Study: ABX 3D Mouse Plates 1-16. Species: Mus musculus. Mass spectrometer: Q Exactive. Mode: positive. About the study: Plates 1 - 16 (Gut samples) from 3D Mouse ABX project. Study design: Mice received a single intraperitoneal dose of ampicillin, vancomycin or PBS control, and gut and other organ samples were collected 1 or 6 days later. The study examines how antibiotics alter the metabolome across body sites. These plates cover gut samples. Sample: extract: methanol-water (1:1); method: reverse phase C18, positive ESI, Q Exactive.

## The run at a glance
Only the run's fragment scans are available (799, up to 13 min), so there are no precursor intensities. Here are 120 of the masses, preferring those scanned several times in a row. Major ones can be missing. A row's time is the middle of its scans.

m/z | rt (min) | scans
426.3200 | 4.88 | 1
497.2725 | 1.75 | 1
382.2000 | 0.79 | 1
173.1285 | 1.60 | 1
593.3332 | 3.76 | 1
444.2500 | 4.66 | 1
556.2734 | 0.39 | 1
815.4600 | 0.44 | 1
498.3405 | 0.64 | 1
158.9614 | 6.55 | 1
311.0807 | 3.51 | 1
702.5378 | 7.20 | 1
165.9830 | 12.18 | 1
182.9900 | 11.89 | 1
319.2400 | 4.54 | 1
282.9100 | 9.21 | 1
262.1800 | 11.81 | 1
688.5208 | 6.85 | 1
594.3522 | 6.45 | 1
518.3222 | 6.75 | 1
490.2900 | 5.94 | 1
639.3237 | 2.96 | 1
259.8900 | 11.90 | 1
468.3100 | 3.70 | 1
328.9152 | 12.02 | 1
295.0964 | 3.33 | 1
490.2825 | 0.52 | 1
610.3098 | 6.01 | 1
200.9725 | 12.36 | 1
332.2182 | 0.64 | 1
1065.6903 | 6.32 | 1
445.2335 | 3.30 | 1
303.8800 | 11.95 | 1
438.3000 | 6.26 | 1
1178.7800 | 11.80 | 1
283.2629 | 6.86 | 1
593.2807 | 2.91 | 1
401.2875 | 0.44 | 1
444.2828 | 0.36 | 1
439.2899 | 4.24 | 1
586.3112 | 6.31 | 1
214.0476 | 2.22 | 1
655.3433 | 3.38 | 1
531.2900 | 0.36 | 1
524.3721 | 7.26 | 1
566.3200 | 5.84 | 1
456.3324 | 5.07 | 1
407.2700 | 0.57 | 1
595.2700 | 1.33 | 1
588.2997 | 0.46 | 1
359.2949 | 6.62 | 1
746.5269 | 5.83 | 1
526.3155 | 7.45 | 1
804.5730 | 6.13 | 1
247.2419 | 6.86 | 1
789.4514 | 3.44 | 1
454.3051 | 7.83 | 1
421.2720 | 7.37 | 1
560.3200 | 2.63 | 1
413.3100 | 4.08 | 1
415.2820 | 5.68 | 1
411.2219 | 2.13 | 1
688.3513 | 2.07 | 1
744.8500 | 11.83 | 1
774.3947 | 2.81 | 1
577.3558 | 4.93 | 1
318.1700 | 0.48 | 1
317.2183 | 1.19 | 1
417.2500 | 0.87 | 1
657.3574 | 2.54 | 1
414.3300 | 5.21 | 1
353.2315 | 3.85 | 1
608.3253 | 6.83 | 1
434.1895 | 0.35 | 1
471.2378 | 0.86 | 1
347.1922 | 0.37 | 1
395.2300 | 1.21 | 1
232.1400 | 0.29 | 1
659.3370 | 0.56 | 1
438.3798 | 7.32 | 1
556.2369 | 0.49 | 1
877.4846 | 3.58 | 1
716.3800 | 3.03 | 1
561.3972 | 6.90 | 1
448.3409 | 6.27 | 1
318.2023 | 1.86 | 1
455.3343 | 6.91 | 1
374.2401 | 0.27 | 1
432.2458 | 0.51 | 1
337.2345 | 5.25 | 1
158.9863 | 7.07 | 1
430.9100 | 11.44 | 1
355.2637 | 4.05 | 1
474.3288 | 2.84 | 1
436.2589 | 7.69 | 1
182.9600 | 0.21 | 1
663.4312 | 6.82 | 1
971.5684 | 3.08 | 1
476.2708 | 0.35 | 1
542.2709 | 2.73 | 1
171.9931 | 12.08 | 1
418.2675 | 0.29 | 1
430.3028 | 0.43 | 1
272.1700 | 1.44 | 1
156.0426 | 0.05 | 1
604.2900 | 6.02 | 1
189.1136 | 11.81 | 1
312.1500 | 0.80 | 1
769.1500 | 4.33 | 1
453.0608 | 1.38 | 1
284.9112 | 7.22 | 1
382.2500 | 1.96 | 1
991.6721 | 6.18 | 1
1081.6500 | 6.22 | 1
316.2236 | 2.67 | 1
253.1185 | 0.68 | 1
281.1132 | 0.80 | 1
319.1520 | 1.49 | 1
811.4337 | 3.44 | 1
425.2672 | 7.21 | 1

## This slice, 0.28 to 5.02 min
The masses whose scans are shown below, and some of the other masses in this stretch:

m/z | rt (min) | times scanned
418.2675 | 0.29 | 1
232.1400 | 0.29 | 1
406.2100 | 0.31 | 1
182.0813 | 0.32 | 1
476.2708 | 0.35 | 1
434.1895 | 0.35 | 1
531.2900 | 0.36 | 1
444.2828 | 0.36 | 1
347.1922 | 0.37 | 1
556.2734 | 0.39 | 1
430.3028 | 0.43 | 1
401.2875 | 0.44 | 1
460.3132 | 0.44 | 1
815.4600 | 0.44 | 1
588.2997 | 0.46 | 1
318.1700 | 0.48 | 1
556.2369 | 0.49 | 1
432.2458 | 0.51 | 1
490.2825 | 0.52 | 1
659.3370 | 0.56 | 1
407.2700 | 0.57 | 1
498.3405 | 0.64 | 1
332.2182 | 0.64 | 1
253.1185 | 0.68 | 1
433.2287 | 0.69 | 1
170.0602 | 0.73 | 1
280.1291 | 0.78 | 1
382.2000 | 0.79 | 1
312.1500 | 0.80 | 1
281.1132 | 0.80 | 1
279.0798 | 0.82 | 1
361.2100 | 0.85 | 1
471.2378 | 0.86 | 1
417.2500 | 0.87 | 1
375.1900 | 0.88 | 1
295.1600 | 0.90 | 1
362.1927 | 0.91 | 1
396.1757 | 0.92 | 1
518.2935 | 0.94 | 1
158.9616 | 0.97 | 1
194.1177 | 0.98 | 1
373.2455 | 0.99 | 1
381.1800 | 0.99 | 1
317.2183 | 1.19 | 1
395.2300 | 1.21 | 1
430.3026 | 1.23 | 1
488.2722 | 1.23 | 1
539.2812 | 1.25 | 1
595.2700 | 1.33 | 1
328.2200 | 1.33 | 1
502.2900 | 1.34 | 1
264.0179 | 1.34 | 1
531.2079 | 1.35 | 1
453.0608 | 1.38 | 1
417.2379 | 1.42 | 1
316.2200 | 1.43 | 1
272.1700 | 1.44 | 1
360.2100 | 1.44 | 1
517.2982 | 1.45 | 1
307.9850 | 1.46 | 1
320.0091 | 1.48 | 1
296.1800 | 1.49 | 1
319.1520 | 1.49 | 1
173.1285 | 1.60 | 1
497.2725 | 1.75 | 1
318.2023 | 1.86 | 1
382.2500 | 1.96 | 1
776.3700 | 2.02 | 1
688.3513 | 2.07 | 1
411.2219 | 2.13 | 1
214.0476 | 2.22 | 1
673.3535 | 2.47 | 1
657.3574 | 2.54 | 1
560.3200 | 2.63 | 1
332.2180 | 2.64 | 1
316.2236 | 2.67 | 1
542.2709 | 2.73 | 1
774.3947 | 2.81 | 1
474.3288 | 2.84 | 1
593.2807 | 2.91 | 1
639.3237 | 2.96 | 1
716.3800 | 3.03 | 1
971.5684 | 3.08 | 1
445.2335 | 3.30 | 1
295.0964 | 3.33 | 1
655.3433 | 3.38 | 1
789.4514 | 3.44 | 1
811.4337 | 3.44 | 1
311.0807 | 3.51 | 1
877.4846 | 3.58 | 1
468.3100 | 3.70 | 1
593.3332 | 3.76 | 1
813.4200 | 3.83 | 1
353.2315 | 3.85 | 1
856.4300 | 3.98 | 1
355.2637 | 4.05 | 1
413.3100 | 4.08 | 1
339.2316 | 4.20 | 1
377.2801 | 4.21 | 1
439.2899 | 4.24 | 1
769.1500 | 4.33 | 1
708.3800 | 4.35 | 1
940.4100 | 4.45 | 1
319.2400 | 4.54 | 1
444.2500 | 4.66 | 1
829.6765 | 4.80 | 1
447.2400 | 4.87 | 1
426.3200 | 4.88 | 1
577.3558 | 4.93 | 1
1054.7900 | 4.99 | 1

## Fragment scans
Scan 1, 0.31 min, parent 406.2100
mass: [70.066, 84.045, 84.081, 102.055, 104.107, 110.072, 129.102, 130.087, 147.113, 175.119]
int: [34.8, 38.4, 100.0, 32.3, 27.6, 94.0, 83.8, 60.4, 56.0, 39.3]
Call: Fragments with one fitting formula: 147.113 C6H15N2O2+, 130.087 C6H12NO2+, 129.102 C6H13N2O+, 110.072 C5H8N3+, 104.107 C5H14NO+, 102.055 C4H8NO2+, 84.081 C5H10N+, 84.045 C4H6NO+, 70.066 C4H8N+. Often a marker: 110.072 (histidine immonium), 104.107 (choline), 84.081 (lysine or pipecolate immonium); isomers are possible.

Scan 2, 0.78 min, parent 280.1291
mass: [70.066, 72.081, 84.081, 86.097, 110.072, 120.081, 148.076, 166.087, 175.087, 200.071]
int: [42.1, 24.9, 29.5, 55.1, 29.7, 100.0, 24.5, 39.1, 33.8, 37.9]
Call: [M+H]+ of C13H17N3O4; a weak lead is asparaginyl-phenylalanine, NC(=O)CC(N)C(=O)NC(Cc1ccccc1)C(=O)O or something close to it. Class: Carboxylic acids and derivatives.
Peak formulas, by exact mass:
m/z 70.066 C4H8N+
m/z 72.081 C4H10N+
m/z 84.081 C5H10N+
m/z 86.097 C5H12N+
m/z 110.072 C5H8N3+
m/z 120.081 C8H10N+
m/z 148.076 C9H10NO+
m/z 166.087 C9H12NO2+
m/z 175.087 C10H11N2O+
m/z 200.071 C12H10NO2+

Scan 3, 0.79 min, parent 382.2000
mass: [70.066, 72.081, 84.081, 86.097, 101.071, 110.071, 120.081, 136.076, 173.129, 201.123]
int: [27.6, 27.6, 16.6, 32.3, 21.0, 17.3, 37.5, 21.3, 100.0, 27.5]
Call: Fragments with one fitting formula: 173.129 C8H17N2O2+, 136.076 C8H10NO+, 120.081 C8H10N+, 110.071 C5H8N3+, 101.071 C4H9N2O+, 86.097 C5H12N+, 84.081 C5H10N+, 72.081 C4H10N+, 70.066 C4H8N+. Often a marker: 136.076 (tyrosine immonium), 120.081 (phenylalanine immonium), 110.071 (histidine immonium); isomers are possible.

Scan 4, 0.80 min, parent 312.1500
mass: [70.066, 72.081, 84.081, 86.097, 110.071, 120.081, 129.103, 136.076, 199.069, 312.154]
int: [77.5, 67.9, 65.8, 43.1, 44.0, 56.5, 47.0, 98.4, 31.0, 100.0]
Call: Fragments with one fitting formula: 129.103 C6H13N2O+, 120.081 C8H10N+, 110.071 C5H8N3+, 86.097 C5H12N+, 84.081 C5H10N+, 72.081 C4H10N+, 70.066 C4H8N+. Often a marker: 120.081 (phenylalanine immonium), 110.071 (histidine immonium), 86.097 (leucine or isoleucine immonium); isomers are possible.

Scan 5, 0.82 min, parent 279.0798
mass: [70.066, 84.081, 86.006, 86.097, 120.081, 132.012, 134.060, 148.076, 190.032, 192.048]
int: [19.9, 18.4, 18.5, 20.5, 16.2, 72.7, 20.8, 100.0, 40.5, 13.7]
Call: Tentatively O=C(O)C1CSC(Cc2c[nH]c3ccc(O)cc23)N1 (C13H14N2O3S, [M+H]+). Class: Carboxylic acids and derivatives.
Candidates for C13H14N2O3S [M+H]+, with the chance of each:
O=C(O)C1CSC(Cc2c[nH]c3ccc(O)cc23)N1, p=0.67
something else, p=0.33
Peak formulas, by exact mass:
m/z 70.066 C4H8N+
m/z 84.081 C5H10N+
m/z 86.006 C3H4NS+
m/z 120.081 C8H10N+
m/z 132.012 C4H6NO2S+
m/z 134.060 C8H8NO+
m/z 148.076 C9H10NO+
m/z 190.032 C10H8NOS+ loss of C3H7NO2
m/z 192.048 C10H10NOS+ loss of C3H5NO2

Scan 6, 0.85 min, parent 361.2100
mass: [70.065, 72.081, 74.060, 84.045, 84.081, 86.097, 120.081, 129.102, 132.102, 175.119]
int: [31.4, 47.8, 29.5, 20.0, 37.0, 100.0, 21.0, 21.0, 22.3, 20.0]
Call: Ion formula probably C15H29N4O6+.
Peak formulas, by exact mass:
m/z 70.065 C4H8N+
m/z 72.081 C4H10N+
m/z 74.060 C3H8NO+
m/z 84.045 C4H6NO+
m/z 84.081 C5H10N+
m/z 86.097 C5H12N+
m/z 120.081 C8H10N+
m/z 129.102 C6H13N2O+
m/z 132.102 C6H14NO2+
m/z 175.119 C6H15N4O2+

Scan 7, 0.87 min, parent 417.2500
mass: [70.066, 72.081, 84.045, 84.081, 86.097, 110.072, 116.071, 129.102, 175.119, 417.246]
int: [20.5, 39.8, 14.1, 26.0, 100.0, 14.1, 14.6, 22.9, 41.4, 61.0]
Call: Ranked ion formulas (unconfirmed): C22H33N4O4+, score 0.34. Fragments with one fitting formula: 129.102 C6H13N2O+, 116.071 C5H10NO2+, 110.072 C5H8N3+, 86.097 C5H12N+, 84.081 C5H10N+, 84.045 C4H6NO+, 72.081 C4H10N+, 70.066 C4H8N+. Often a marker: 86.097 (leucine or isoleucine immonium), 84.081 (lysine or pipecolate immonium), 70.066 (proline immonium); isomers are possible.

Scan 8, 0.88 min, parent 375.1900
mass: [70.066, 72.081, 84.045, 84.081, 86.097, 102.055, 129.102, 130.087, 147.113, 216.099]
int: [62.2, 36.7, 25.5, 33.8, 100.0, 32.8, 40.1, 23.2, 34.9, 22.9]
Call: Fragments with one fitting formula: 147.113 C6H15N2O2+, 130.087 C6H12NO2+, 129.102 C6H13N2O+, 102.055 C4H8NO2+, 86.097 C5H12N+, 84.081 C5H10N+, 84.045 C4H6NO+, 72.081 C4H10N+, 70.066 C4H8N+. Often a marker: 86.097 (leucine or isoleucine immonium), 84.081 (lysine or pipecolate immonium), 84.045 (glutamate or glutamine fragment); isomers are possible.

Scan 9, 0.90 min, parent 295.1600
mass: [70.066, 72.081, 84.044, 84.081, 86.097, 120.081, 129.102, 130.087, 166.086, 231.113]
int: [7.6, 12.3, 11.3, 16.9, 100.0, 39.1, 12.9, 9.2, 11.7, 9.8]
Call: Fragments with one fitting formula: 130.087 C6H12NO2+, 120.081 C8H10N+, 86.097 C5H12N+, 84.081 C5H10N+, 84.044 C4H6NO+, 72.081 C4H10N+, 70.066 C4H8N+. Often a marker: 120.081 (phenylalanine immonium), 86.097 (leucine or isoleucine immonium), 84.081 (lysine or pipecolate immonium); isomers are possible.

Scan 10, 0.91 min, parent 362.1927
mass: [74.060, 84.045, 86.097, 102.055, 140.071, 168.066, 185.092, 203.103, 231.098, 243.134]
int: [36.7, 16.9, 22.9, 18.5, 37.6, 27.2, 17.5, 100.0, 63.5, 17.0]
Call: C15H28N3O7+; most likely C15H27N3O7 as [M+H]+. No structure assigned. Class: Polypeptides.
Candidates for C15H27N3O7 [M+H]+, with the chance of each:
Thr-Glu-Leu, CC(C)CC(NC(=O)C(CCC(=O)O)NC(=O)C(N)C(C)O)C(=O)O, p=0.25
Thr-Glu-Ile, CCC(C)C(NC(=O)C(CCC(=O)O)NC(=O)C(N)C(C)O)C(=O)O, p=0.09
something else, p=0.66
Peak formulas, by exact mass:
m/z 74.060 C3H8NO+
m/z 84.045 C4H6NO+
m/z 86.097 C5H12N+
m/z 102.055 C4H8NO2+
m/z 140.071 C7H10NO2+
m/z 168.066 C8H10NO3+
m/z 185.092 C8H13N2O3+
m/z 203.103 C8H15N2O4+
m/z 231.098 C9H15N2O5+
m/z 243.134 C11H19N2O4+

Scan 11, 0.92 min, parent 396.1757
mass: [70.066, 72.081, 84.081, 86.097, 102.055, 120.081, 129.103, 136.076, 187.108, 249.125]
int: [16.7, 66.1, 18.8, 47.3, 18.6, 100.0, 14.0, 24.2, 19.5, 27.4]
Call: [M+H]+ of C18H25N3O7; a weak lead is Phe-Glu-Thr, CC(O)C(NC(=O)C(CCC(=O)O)NC(=O)C(N)Cc1ccccc1)C(=O)O or something close to it.
Candidates for C18H25N3O7 [M+H]+, with the chance of each:
Phe-Glu-Thr, CC(O)C(NC(=O)C(CCC(=O)O)NC(=O)C(N)Cc1ccccc1)C(=O)O, p=0.40
Glu-Phe-Thr, CC(O)C(NC(=O)C(Cc1ccccc1)NC(=O)C(N)CCC(=O)O)C(=O)O, p=0.20
something else, p=0.40
Peak formulas, by exact mass:
m/z 70.066 C4H8N+
m/z 72.081 C4H10N+
m/z 84.081 C5H10N+
m/z 86.097 C5H12N+
m/z 102.055 C4H8NO2+
m/z 120.081 C8H10N+
m/z 129.103 C6H13N2O+
m/z 136.076 C8H10NO+
m/z 187.108 C8H15N2O3+

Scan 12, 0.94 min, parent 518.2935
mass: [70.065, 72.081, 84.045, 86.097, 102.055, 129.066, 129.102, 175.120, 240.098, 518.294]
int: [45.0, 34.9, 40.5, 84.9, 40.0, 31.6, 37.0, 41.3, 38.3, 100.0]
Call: C21H40N7O8+; most likely C21H39N7O8 as [M+H]+. No structure assigned. Class: Polypeptides. This scan alone may not settle the call.
Candidates for C21H39N7O8 [M+H]+, with the chance of each:
CC(C)CC(N)C(=O)NC(C(=O)NC(CCC(=O)O)C(=O)NC(CCCNC(=N)N)C(=O)O)C(C)O (in silico), p=0.10
something else, p=0.90
Peak formulas, by exact mass:
m/z 70.065 C4H8N+
m/z 72.081 C4H10N+
m/z 84.045 C4H6NO+
m/z 86.097 C5H12N+
m/z 102.055 C4H8NO2+
m/z 129.066 C5H9N2O2+
m/z 129.102 C6H13N2O+
m/z 175.120 C6H15N4O2+
m/z 240.098 C10H14N3O4+
m/z 518.294 C21H40N7O8+ (precursor)

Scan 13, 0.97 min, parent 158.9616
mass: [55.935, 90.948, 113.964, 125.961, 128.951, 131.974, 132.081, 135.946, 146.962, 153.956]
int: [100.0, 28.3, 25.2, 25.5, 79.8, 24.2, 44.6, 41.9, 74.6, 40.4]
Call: Reads as salt cluster ion.

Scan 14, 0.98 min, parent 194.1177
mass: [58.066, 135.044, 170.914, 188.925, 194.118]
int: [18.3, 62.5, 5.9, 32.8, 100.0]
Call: [M]+ of C11H16NO2; a weak lead is (4-carboxyphenyl)methyl-trimethylazanium, C[N+](C)(C)Cc1ccc(C(=O)O)cc1 or something close to it. Class: Benzene and substituted derivatives.
Candidates for C11H16NO2 [M]+, with the chance of each:
(4-carboxyphenyl)methyl-trimethylazanium, C[N+](C)(C)Cc1ccc(C(=O)O)cc1, p=0.43
(3-carboxyphenyl)methyl-trimethylazanium, C[N+](C)(C)Cc1cccc(C(=O)O)c1, p=0.03
something else, p=0.54
Peak formulas, by exact mass:
m/z 58.066 C3H8N+
m/z 135.044 C8H7O2+ loss of C3H9N
m/z 194.118 C11H16NO2+ (precursor)

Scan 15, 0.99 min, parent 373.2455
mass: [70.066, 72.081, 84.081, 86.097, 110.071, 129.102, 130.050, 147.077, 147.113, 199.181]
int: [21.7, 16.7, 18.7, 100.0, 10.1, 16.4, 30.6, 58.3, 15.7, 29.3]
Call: [M+H]+ of C17H32N4O5; a weak lead is Ile-Ile-Gln, CCC(C)C(N)C(=O)NC(C(=O)NC(CCC(N)=O)C(=O)O)C(C)CC or something close to it. Class: Polypeptides.
Candidates for C17H32N4O5 [M+H]+, with the chance of each:
Ile-Ile-Gln, CCC(C)C(N)C(=O)NC(C(=O)NC(CCC(N)=O)C(=O)O)C(C)CC, p=0.17
Ile-Leu-Gln, CCC(C)C(N)C(=O)NC(CC(C)C)C(=O)NC(CCC(N)=O)C(=O)O, p=0.05
Leu-Ile-Gln, CCC(C)C(NC(=O)C(N)CC(C)C)C(=O)NC(CCC(N)=O)C(=O)O, p=0.04
Leu-Leu-Gln, CC(C)CC(N)C(=O)NC(CC(C)C)C(=O)NC(CCC(N)=O)C(=O)O, p=0.04
something else, p=0.70
Peak formulas, by exact mass:
m/z 70.066 C4H8N+
m/z 72.081 C4H10N+
m/z 84.081 C5H10N+
m/z 86.097 C5H12N+
m/z 110.071 C5H8N3+
m/z 129.102 C6H13N2O+
m/z 130.050 C5H8NO3+
m/z 147.077 C5H11N2O3+
m/z 147.113 C6H15N2O2+
m/z 199.181 C11H23N2O+

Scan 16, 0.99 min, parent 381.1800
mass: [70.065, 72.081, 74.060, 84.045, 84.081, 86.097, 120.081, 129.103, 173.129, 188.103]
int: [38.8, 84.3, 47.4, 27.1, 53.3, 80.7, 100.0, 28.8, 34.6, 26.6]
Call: Ranked ion formulas (unconfirmed): C14H29N4O6S+, score 0.21. Fragments with one fitting formula: 173.129 C8H17N2O2+, 129.103 C6H13N2O+, 120.081 C8H10N+, 86.097 C5H12N+, 84.081 C5H10N+, 84.045 C4H6NO+, 74.060 C3H8NO+, 72.081 C4H10N+, 70.065 C4H8N+. Often a marker: 120.081 (phenylalanine immonium), 86.097 (leucine or isoleucine immonium), 84.081 (lysine or pipecolate immonium); isomers are possible.

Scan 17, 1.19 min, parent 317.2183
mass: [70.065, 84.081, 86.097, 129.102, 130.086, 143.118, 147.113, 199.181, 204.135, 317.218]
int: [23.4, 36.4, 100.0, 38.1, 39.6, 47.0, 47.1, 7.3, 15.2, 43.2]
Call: C14H29N4O4+; most likely C14H28N4O4 as [M+H]+. No structure assigned. Class: Polypeptides.
Candidates for C14H28N4O4 [M+H]+, with the chance of each:
leucylglycyllysine, CC(C)CC(N)C(=O)NCC(=O)NC(CCCCN)C(=O)O, p=0.09
isoleucylglycyllysine, CCC(C)C(N)C(=O)NCC(=O)NC(CCCCN)C(=O)O, p=0.07
glycylisoleucyllysine, CCC(C)C(NC(=O)CN)C(=O)NC(CCCCN)C(=O)O, p=0.04
something else, p=0.80
Peak formulas, by exact mass:
m/z 70.065 C4H8N+
m/z 84.081 C5H10N+
m/z 86.097 C5H12N+
m/z 129.102 C6H13N2O+
m/z 130.086 C6H12NO2+
m/z 143.118 C7H15N2O+
m/z 147.113 C6H15N2O2+
m/z 199.181 C11H23N2O+
m/z 204.135 C8H18N3O3+
m/z 317.218 C14H29N4O4+ (precursor)

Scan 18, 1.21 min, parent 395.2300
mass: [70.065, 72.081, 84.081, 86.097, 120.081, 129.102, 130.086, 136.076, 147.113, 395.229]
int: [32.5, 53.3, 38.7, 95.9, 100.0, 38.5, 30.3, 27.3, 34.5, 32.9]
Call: C19H31N4O5+; most likely C19H30N4O5 as [M+H]+. No structure assigned. Class: Polypeptides.
Candidates for C19H30N4O5 [M+H]+, with the chance of each:
FTK, CC(O)C(NC(=O)C(N)Cc1ccccc1)C(=O)NC(CCCCN)C(=O)O, p=0.11
threonylphenylalanyllysine, CC(O)C(N)C(=O)NC(Cc1ccccc1)C(=O)NC(CCCCN)C(=O)O, p=0.05
something else, p=0.84
Peak formulas, by exact mass:
m/z 70.065 C4H8N+
m/z 72.081 C4H10N+
m/z 84.081 C5H10N+
m/z 86.097 C5H12N+
m/z 120.081 C8H10N+
m/z 129.102 C6H13N2O+
m/z 130.086 C6H12NO2+
m/z 136.076 C8H10NO+
m/z 147.113 C6H15N2O2+
m/z 395.229 C19H31N4O5+ (precursor)

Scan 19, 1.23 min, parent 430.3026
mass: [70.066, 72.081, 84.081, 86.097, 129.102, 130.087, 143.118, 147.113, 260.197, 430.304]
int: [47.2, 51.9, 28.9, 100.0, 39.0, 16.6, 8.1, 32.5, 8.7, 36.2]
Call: [M+H]+ of C20H39N5O5; a weak lead is CCC(C)C(N)C(=O)NC(C(=O)NC(C)C(=O)NC(CCCCN)C(=O)O)C(C)C or something close to it. Class: Polypeptides.
Peak formulas, by exact mass:
m/z 70.066 C4H8N+
m/z 72.081 C4H10N+
m/z 84.081 C5H10N+
m/z 86.097 C5H12N+
m/z 129.102 C6H13N2O+
m/z 130.087 C6H12NO2+
m/z 143.118 C7H15N2O+
m/z 147.113 C6H15N2O2+
m/z 260.197 C12H26N3O3+
m/z 430.304 C20H40N5O5+ (precursor)

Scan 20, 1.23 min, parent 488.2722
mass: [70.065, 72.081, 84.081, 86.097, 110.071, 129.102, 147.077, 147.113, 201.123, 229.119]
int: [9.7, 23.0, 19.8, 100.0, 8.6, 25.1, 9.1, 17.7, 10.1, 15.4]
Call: Ion formula probably C21H38N5O8+.
Peak formulas, by exact mass:
m/z 70.065 C4H8N+
m/z 72.081 C4H10N+
m/z 84.081 C5H10N+
m/z 86.097 C5H12N+
m/z 110.071 C5H8N3+
m/z 129.102 C6H13N2O+
m/z 147.077 C5H11N2O3+
m/z 147.113 C6H15N2O2+
m/z 201.123 C9H17N2O3+
m/z 229.119 C10H17N2O4+

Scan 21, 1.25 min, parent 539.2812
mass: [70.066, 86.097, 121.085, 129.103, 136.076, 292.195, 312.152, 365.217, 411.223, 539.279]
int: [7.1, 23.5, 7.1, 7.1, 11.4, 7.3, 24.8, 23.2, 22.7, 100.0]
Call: C22H40N6NaO8+; most likely C22H40N6O8 as [M+Na]+. No structure assigned. This scan alone may not settle the call.
Peak formulas, by exact mass:
m/z 70.066 C4H8N+
m/z 86.097 C5H12N+
m/z 129.103 C6H13N2O+
m/z 136.076 C8H10NO+
m/z 292.195 C20H24N2+•
m/z 312.152 C9H22N5O7+
m/z 539.279 C22H40N6NaO8+ (precursor)

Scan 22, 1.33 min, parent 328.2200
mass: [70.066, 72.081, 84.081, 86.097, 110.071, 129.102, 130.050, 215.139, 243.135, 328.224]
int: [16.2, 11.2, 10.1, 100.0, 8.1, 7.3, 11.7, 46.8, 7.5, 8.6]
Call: Fragments with one fitting formula: 129.102 C6H13N2O+, 110.071 C5H8N3+, 86.097 C5H12N+, 84.081 C5H10N+, 72.081 C4H10N+, 70.066 C4H8N+. Often a marker: 86.097 (leucine or isoleucine immonium), 70.066 (proline immonium); isomers are possible.

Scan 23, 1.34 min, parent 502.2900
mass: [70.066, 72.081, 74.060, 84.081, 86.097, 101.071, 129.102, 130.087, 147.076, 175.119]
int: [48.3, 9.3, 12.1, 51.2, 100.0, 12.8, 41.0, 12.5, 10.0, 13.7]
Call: Fragments with one fitting formula: 147.076 C5H11N2O3+, 130.087 C6H12NO2+, 129.102 C6H13N2O+, 101.071 C4H9N2O+, 86.097 C5H12N+, 84.081 C5H10N+, 74.060 C3H8NO+, 72.081 C4H10N+, 70.066 C4H8N+. Often a marker: 86.097 (leucine or isoleucine immonium), 84.081 (lysine or pipecolate immonium), 70.066 (proline immonium); isomers are possible.

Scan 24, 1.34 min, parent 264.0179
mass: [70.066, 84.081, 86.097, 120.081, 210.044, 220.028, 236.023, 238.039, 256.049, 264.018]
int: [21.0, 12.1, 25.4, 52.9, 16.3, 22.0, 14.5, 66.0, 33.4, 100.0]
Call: Losses from the precursor: CO to 236.023, CO2 to 220.028. Fragments with one fitting formula: 70.066 C4H8N+. Often a marker: 70.066 (proline immonium); isomers are possible.

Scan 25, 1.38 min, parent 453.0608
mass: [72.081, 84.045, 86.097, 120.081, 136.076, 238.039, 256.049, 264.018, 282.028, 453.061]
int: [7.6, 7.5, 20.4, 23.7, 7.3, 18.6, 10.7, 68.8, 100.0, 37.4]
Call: Ranked ion formulas (unconfirmed): C18H17N2O10S+, score 0.13. Fragments with one fitting formula: 136.076 C8H10NO+, 120.081 C8H10N+, 86.097 C5H12N+, 84.045 C4H6NO+, 72.081 C4H10N+. Often a marker: 120.081 (phenylalanine immonium), 86.097 (leucine or isoleucine immonium); isomers are possible.

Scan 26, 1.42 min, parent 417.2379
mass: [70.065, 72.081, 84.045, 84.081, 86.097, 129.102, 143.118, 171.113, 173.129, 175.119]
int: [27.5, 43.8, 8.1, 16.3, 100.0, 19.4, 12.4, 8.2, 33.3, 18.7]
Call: Ranked ion formulas (unconfirmed): C23H33N2O5+, score 0.32. Fragments with one fitting formula: 173.129 C8H17N2O2+, 171.113 C8H15N2O2+, 143.118 C7H15N2O+, 129.102 C6H13N2O+, 86.097 C5H12N+, 84.081 C5H10N+, 84.045 C4H6NO+, 72.081 C4H10N+, 70.065 C4H8N+. Often a marker: 86.097 (leucine or isoleucine immonium), 84.081 (lysine or pipecolate immonium), 70.065 (proline immonium); isomers are possible.

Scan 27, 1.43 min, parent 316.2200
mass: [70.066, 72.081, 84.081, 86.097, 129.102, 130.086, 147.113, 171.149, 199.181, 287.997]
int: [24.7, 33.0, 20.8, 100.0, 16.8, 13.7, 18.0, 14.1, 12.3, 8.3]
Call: Fragments with one fitting formula: 147.113 C6H15N2O2+, 86.097 C5H12N+, 84.081 C5H10N+, 72.081 C4H10N+, 70.066 C4H8N+. Often a marker: 86.097 (leucine or isoleucine immonium), 84.081 (lysine or pipecolate immonium), 70.066 (proline immonium); isomers are possible.

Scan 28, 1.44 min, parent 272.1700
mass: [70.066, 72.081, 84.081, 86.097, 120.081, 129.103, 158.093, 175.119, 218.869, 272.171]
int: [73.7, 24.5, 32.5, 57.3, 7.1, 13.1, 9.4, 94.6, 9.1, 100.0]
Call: Fragments with one fitting formula: 129.103 C6H13N2O+, 86.097 C5H12N+, 84.081 C5H10N+, 72.081 C4H10N+, 70.066 C4H8N+. Often a marker: 86.097 (leucine or isoleucine immonium), 84.081 (lysine or pipecolate immonium), 70.066 (proline immonium); isomers are possible.

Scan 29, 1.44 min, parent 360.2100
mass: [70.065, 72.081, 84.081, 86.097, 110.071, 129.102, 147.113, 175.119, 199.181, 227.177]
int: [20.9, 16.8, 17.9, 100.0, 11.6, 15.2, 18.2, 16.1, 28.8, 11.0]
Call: Fragments with one fitting formula: 147.113 C6H15N2O2+, 129.102 C6H13N2O+, 110.071 C5H8N3+, 86.097 C5H12N+, 84.081 C5H10N+, 72.081 C4H10N+, 70.065 C4H8N+. Often a marker: 86.097 (leucine or isoleucine immonium), 84.081 (lysine or pipecolate immonium), 70.065 (proline immonium); isomers are possible.

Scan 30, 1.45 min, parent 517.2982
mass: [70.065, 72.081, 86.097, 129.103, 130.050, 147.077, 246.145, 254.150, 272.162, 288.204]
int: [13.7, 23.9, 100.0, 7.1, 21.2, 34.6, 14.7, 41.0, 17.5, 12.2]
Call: Ion formula probably C22H41N6O8+. Class: Carboxylic acids and derivatives.
Peak formulas, by exact mass:
m/z 70.065 C4H8N+
m/z 72.081 C4H10N+
m/z 86.097 C5H12N+
m/z 129.103 C6H13N2O+
m/z 130.050 C5H8NO3+
m/z 147.077 C5H11N2O3+
m/z 246.145 C10H20N3O4+
m/z 254.150 C12H20N3O3+
m/z 272.162 C12H22N3O4+
m/z 288.204 C12H26N5O3+

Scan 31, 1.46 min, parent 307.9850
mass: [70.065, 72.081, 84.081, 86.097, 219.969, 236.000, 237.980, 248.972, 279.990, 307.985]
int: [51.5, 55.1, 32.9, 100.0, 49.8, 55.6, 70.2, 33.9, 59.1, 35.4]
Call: Reads as iron adduct ion (FeC11H10NO6+).

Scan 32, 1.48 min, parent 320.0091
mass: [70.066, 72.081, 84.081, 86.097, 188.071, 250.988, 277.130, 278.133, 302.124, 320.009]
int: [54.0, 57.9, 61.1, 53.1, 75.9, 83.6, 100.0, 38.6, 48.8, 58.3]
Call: Fragments with one fitting formula: 86.097 C5H12N+, 84.081 C5H10N+, 72.081 C4H10N+, 70.066 C4H8N+. Often a marker: 86.097 (leucine or isoleucine immonium), 84.081 (lysine or pipecolate immonium), 70.066 (proline immonium); isomers are possible.

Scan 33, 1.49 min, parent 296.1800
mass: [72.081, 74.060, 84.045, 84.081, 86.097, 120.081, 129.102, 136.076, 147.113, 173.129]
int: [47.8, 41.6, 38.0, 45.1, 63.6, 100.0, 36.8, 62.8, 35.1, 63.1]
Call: Fragments with one fitting formula: 173.129 C8H17N2O2+, 147.113 C6H15N2O2+, 136.076 C8H10NO+, 129.102 C6H13N2O+, 120.081 C8H10N+, 86.097 C5H12N+, 84.081 C5H10N+, 84.045 C4H6NO+, 74.060 C3H8NO+, 72.081 C4H10N+. Often a marker: 136.076 (tyrosine immonium), 120.081 (phenylalanine immonium), 86.097 (leucine or isoleucine immonium); isomers are possible.

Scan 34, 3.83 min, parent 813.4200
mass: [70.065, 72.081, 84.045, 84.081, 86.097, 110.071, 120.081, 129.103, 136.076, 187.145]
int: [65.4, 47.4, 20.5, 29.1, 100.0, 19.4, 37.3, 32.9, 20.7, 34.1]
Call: Fragments with one fitting formula: 136.076 C8H10NO+, 129.103 C6H13N2O+, 120.081 C8H10N+, 110.071 C5H8N3+, 86.097 C5H12N+, 84.081 C5H10N+, 84.045 C4H6NO+, 72.081 C4H10N+, 70.065 C4H8N+. Often a marker: 136.076 (tyrosine immonium), 120.081 (phenylalanine immonium), 110.071 (histidine immonium); isomers are possible.

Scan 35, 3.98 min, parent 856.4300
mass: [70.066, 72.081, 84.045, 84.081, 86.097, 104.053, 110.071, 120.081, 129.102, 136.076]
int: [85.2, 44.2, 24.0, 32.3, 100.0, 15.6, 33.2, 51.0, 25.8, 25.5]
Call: Fragments with one fitting formula: 136.076 C8H10NO+, 129.102 C6H13N2O+, 120.081 C8H10N+, 110.071 C5H8N3+, 86.097 C5H12N+, 84.081 C5H10N+, 84.045 C4H6NO+, 72.081 C4H10N+, 70.066 C4H8N+. Often a marker: 136.076 (tyrosine immonium), 120.081 (phenylalanine immonium), 110.071 (histidine immonium); isomers are possible.

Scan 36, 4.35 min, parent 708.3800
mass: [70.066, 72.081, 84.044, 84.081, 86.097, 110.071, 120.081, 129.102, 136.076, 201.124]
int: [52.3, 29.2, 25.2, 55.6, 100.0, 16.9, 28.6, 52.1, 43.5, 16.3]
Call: Fragments with one fitting formula: 136.076 C8H10NO+, 129.102 C6H13N2O+, 120.081 C8H10N+, 110.071 C5H8N3+, 86.097 C5H12N+, 84.081 C5H10N+, 84.044 C4H6NO+, 72.081 C4H10N+, 70.066 C4H8N+. Often a marker: 136.076 (tyrosine immonium), 120.081 (phenylalanine immonium), 110.071 (histidine immonium); isomers are possible.

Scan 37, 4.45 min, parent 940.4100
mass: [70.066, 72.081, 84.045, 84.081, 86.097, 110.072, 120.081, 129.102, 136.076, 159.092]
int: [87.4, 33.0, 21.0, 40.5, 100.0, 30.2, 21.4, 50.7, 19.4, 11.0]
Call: Fragments with one fitting formula: 159.092 C10H11N2+, 136.076 C8H10NO+, 129.102 C6H13N2O+, 120.081 C8H10N+, 110.072 C5H8N3+, 86.097 C5H12N+, 84.081 C5H10N+, 84.045 C4H6NO+, 72.081 C4H10N+, 70.066 C4H8N+. Often a marker: 136.076 (tyrosine immonium), 120.081 (phenylalanine immonium), 110.072 (histidine immonium); isomers are possible.

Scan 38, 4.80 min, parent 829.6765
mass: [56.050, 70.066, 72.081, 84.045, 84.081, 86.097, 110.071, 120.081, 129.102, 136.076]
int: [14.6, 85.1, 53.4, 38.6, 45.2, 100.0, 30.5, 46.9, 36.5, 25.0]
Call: Fragments with one fitting formula: 136.076 C8H10NO+, 129.102 C6H13N2O+, 120.081 C8H10N+, 110.071 C5H8N3+, 86.097 C5H12N+, 84.081 C5H10N+, 84.045 C4H6NO+, 72.081 C4H10N+, 70.066 C4H8N+, 56.050 C3H6N+. Often a marker: 136.076 (tyrosine immonium), 120.081 (phenylalanine immonium), 110.071 (histidine immonium); isomers are possible.

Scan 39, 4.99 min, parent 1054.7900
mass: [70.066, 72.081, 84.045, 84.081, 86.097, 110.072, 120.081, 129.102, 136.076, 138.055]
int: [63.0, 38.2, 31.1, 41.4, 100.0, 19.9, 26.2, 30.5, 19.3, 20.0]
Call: Fragments with one fitting formula: 138.055 C7H8NO2+, 136.076 C8H10NO+, 129.102 C6H13N2O+, 120.081 C8H10N+, 110.072 C5H8N3+, 86.097 C5H12N+, 84.081 C5H10N+, 84.045 C4H6NO+, 72.081 C4H10N+, 70.066 C4H8N+. Often a marker: 136.076 (tyrosine immonium), 120.081 (phenylalanine immonium), 110.072 (histidine immonium); isomers are possible.

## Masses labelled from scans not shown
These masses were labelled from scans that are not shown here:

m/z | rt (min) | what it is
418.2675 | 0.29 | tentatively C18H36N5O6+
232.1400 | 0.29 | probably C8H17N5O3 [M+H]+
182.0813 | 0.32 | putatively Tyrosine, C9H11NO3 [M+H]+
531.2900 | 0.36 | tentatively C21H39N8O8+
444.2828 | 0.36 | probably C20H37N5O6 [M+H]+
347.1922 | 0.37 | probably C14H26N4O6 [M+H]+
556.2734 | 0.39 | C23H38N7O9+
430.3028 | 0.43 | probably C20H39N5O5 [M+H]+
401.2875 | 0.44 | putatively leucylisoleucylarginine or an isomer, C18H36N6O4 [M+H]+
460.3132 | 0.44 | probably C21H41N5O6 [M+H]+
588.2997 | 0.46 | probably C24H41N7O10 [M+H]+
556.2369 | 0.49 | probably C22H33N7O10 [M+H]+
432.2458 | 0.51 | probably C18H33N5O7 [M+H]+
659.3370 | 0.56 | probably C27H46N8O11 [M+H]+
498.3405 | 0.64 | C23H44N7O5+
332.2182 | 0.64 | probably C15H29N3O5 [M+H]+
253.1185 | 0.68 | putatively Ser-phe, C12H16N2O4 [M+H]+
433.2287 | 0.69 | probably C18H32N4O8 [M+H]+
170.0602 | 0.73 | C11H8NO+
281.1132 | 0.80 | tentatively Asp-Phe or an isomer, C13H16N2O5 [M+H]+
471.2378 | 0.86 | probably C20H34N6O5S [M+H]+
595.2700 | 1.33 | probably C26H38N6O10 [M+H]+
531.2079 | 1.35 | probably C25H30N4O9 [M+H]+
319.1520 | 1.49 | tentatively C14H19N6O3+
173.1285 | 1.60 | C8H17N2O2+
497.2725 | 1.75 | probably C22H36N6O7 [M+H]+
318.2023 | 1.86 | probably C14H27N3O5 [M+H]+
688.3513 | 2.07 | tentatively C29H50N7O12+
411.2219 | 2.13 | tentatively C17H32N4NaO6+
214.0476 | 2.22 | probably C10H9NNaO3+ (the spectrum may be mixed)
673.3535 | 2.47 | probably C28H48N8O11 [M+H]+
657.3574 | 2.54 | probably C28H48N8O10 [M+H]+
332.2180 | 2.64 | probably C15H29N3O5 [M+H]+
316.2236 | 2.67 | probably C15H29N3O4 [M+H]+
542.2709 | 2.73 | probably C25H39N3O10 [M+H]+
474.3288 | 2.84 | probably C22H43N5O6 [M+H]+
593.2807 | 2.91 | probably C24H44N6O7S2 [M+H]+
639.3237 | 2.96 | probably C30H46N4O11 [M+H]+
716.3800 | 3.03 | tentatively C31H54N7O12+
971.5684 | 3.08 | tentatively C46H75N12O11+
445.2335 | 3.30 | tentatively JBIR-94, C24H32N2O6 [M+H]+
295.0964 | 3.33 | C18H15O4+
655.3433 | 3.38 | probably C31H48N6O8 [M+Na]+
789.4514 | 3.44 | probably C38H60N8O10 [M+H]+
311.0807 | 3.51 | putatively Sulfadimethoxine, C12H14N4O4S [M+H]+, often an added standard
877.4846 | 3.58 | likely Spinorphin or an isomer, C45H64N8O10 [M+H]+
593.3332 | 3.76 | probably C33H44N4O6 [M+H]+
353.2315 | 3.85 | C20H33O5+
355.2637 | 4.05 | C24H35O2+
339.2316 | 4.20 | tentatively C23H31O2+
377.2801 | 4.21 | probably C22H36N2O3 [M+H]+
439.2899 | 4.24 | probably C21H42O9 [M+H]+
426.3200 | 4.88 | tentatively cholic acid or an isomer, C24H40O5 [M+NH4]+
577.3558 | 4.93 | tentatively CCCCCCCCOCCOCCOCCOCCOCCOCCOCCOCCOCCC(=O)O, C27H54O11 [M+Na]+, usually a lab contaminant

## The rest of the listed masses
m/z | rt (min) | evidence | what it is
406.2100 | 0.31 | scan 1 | unassigned
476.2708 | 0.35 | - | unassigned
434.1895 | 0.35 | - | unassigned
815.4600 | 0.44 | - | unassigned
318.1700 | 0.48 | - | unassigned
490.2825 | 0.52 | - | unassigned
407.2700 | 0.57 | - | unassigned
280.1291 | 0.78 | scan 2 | tentatively asparaginyl-phenylalanine or an isomer, C13H17N3O4 [M+H]+
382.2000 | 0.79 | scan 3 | unassigned
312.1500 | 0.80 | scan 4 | unassigned
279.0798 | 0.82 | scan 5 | tentatively O=C(O)C1CSC(Cc2c[nH]c3ccc(O)cc23)N1, C13H14N2O3S [M+H]+
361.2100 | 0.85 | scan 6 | tentatively C15H29N4O6+
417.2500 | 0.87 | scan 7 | unassigned
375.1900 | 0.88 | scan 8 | unassigned
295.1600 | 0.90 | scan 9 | unassigned
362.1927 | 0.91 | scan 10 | probably C15H27N3O7 [M+H]+
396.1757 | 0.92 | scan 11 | tentatively Phe-Glu-Thr or an isomer, C18H25N3O7 [M+H]+
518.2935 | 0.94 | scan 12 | probably C21H39N7O8 [M+H]+
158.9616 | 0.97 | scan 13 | probably a salt cluster ion
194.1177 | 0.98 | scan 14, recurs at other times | tentatively (4-carboxyphenyl)methyl-trimethylazanium or an isomer, C11H16NO2 [M]+, usually a lab contaminant (perhaps background, or a peak's tail)
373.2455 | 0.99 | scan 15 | tentatively Ile-Ile-Gln or an isomer, C17H32N4O5 [M+H]+
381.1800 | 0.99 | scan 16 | unassigned
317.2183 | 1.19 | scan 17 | probably C14H28N4O4 [M+H]+
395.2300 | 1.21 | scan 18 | probably C19H30N4O5 [M+H]+
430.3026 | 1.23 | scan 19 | tentatively CCC(C)C(N)C(=O)NC(C(=O)NC(C)C(=O)NC(CCCCN)C(=O)O)C(C)C or an isomer, C20H39N5O5 [M+H]+
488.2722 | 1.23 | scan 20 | tentatively C21H38N5O8+
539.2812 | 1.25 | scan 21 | probably C22H40N6O8 [M+Na]+
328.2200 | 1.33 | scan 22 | unassigned
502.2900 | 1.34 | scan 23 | unassigned
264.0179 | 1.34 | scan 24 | unassigned
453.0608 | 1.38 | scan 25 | unassigned
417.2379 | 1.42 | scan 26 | unassigned
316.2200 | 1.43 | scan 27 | unassigned
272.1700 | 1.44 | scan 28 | unassigned
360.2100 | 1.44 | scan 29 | unassigned
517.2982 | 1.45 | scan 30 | tentatively C22H41N6O8+
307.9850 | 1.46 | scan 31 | probably an iron adduct ion
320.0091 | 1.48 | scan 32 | unassigned
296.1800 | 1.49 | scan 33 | unassigned
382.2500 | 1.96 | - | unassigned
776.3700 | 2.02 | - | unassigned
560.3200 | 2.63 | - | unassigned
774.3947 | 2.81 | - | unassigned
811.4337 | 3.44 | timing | probably [M+Na]+ of the molecule that gives 789.4514 (C38H60N8O10)
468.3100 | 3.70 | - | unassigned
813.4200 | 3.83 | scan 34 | unassigned
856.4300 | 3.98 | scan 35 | unassigned
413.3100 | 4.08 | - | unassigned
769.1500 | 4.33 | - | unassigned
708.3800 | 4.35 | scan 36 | unassigned
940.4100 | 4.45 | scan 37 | unassigned
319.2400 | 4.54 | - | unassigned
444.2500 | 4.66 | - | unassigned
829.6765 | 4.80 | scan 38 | unassigned
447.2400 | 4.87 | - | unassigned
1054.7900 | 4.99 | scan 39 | unassigned

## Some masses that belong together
- At 3.44 min, 2 masses probably come from one molecule, C38H60N8O10: 789.4514 [M+H]+ and 811.4337 [M+Na]+.